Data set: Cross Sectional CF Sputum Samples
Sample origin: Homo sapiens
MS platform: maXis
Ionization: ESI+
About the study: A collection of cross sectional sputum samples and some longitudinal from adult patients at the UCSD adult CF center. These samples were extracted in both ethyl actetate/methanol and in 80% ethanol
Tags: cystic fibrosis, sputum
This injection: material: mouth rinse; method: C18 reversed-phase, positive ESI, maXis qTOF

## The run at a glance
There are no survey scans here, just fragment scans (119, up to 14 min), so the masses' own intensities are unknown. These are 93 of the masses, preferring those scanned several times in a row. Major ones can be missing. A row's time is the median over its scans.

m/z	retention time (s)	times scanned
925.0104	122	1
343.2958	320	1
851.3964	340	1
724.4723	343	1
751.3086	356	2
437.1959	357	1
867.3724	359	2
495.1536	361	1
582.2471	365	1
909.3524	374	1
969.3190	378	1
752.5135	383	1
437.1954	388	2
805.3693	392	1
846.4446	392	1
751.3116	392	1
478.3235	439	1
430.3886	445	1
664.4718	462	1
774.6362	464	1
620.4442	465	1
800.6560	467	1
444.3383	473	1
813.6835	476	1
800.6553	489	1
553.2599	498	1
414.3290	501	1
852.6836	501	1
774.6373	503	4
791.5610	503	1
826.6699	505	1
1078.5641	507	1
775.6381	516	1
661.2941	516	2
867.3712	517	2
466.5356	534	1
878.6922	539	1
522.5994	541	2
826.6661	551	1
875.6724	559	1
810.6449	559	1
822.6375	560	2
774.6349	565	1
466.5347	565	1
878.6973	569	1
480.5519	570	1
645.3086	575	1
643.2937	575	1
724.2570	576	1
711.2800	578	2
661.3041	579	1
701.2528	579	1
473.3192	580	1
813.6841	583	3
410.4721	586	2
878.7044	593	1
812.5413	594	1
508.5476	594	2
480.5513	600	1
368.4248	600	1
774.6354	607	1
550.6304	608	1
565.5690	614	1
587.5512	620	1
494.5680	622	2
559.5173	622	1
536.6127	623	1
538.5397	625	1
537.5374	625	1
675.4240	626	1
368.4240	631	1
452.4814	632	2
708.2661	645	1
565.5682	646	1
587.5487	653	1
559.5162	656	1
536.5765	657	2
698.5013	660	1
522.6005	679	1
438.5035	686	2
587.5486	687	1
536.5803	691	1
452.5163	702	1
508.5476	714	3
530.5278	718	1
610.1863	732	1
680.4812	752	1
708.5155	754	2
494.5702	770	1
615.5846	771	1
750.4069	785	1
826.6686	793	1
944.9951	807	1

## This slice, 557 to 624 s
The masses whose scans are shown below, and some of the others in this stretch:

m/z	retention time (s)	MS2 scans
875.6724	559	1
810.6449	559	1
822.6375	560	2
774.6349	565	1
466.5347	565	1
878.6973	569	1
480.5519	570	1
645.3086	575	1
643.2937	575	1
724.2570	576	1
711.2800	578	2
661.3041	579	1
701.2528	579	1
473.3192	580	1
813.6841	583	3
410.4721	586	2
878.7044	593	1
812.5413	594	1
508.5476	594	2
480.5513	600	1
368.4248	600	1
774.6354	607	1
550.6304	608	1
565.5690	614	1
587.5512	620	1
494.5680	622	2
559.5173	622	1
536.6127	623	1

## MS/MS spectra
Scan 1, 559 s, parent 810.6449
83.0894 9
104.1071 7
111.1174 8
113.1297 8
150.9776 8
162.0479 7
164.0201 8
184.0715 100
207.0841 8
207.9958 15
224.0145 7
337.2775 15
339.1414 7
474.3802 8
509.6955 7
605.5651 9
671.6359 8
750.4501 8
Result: Low-mass fragments fit 111.1174 C8H15+, 104.1071 C5H14NO+.

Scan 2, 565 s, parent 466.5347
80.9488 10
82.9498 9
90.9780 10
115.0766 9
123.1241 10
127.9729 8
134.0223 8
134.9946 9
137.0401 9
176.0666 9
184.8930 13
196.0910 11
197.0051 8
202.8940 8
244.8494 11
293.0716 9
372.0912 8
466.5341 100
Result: Best ion formula, uncertain: C32H68N+. A better scan would help confirm this.

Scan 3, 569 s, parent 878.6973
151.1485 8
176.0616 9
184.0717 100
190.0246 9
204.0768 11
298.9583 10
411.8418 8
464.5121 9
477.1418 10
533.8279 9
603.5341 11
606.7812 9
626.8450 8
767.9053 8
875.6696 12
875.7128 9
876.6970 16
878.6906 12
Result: Best ion formula, uncertain: C52H97NO7P+. (p = 0.74) Class: Glycerophospholipids.

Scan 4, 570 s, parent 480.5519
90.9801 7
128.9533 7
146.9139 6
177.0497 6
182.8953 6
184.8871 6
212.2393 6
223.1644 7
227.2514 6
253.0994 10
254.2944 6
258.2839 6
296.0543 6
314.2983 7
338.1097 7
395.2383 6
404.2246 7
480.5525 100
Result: Best ion formula, uncertain: C33H70N+. A better scan would help confirm this.

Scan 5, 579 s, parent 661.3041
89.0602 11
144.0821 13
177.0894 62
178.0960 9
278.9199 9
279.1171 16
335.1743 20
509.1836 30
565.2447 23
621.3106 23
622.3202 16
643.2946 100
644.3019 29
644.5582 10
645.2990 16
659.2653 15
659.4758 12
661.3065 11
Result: Losses from the precursor: H2O to 643.2946. Low-mass fragments fit 89.0602 C4H9O2+.

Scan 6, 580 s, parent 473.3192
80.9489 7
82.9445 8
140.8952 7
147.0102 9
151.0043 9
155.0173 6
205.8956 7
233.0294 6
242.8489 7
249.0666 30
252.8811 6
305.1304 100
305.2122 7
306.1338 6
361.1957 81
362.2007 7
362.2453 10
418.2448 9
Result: Ion C29H46O3P+, likely [M+H]+ of C29H45O3P; structure open. A better scan would help confirm this. (p = 0.72).
Ranked candidates for C29H45O3P [M+H]+: CC(C)(C)c1ccc(OP(C)(=O)Oc2ccc(C(C)(C)C)cc2C(C)(C)C)c(C(C)(C)C)c1, p=18%; bis(2,4-ditert-butylphenyl) methyl phosphite, COP(Oc1ccc(C(C)(C)C)cc1C(C)(C)C)Oc1ccc(C(C)(C)C)cc1C(C)(C)C, p=10%; Cc1cc(C(C)(C)C)c(OP(O)Oc2ccc(C(C)(C)C)cc2C(C)(C)C)c(C(C)(C)C)c1, p=8%; other, p=64%

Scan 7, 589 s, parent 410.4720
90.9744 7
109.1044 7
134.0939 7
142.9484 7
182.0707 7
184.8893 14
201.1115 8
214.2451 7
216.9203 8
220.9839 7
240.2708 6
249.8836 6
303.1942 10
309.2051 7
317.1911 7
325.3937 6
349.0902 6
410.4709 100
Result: Best ion formula, uncertain: C28H60N+.

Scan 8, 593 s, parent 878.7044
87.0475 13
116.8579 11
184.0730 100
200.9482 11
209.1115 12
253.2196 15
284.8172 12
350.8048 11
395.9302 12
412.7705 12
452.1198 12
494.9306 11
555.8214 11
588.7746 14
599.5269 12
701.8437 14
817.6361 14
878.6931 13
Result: Best ion formula, uncertain: C52H97NO7P+. A better scan would help confirm this. Much of the strong signal is not assigned to this ion.

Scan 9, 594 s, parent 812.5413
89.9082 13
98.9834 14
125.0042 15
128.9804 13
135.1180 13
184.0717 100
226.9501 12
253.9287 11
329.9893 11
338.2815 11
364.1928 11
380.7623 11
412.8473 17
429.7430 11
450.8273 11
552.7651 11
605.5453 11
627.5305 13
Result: Assigned product ions: 364.1928 C23H26NO3+, 338.2815 C17H41NO3P+, 98.9834 H4O4P+. Best ion formula, uncertain: C44H79NO10P+.

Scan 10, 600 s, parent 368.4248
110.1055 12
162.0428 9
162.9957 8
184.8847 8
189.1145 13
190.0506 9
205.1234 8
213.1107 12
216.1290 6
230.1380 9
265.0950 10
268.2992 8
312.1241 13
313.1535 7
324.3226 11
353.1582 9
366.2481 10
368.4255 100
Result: Best ion formula, uncertain: C25H54N+.

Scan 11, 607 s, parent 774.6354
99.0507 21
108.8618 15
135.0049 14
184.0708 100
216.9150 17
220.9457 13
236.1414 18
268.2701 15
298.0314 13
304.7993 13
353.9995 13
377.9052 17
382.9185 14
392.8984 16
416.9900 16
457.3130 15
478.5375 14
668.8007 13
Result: Assigned ions: 478.5375 C33H68N+, 236.1414 C10H23NO3P+. Best ion formula, uncertain: C44H89NO7P+. Much of the strong signal is not assigned to this ion.

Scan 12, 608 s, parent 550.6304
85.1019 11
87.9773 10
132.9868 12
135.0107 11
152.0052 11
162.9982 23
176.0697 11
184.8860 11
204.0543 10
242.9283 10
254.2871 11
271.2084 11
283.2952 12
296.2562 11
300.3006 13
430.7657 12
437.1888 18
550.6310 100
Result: Best ion formula, uncertain: C38H80N+. A better scan would help confirm this. Much of the strong signal is not assigned to this ion.

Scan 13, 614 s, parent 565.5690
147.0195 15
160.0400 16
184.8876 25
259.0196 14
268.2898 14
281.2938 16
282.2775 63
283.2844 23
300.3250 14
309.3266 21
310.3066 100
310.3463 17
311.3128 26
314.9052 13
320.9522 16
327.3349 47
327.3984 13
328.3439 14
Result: Best ion formula, uncertain: C36H73N2O2+. A better scan would help confirm this. Much of the strong signal is not assigned to this ion.

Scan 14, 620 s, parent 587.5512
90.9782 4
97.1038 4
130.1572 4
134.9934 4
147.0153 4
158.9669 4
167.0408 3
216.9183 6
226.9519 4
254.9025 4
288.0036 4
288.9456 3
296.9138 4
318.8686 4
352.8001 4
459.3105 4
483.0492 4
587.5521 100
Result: Best ion formula, uncertain: C36H72N2NaO2+. Another ion of the same compound would help confirm this.

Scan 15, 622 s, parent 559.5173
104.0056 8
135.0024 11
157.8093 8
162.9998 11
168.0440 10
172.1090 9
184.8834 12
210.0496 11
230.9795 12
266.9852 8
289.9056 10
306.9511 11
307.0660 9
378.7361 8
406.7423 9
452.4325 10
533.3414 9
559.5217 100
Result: Best ion formula, uncertain: C34H68N2NaO2+. Another ion of the same compound would help confirm this.

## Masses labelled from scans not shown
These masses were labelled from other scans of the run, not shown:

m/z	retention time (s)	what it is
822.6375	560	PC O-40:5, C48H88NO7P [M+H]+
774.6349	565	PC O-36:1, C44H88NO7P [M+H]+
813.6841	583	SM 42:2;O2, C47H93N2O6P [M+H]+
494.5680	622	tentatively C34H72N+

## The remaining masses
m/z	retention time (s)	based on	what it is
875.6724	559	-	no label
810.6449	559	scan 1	no label
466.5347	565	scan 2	tentatively C32H68N+
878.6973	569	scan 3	tentatively C52H97NO7P+
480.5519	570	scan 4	tentatively C33H70N+
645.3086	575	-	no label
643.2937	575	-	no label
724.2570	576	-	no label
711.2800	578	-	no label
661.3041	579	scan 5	no label
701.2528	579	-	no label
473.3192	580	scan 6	probably C29H45O3P [M+H]+
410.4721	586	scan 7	tentatively C28H60N+
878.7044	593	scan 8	tentatively C52H97NO7P+ (the spectrum may be mixed)
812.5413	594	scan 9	tentatively C44H79NO10P+
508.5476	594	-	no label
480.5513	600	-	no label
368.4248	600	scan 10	tentatively C25H54N+
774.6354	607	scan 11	tentatively C44H89NO7P+ (the spectrum may be mixed)
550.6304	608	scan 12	tentatively C38H80N+ (the spectrum may be mixed)
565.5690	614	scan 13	tentatively C36H73N2O2+ (the spectrum may be mixed)
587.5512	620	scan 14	tentatively C36H72N2NaO2+
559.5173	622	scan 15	tentatively C34H68N2NaO2+
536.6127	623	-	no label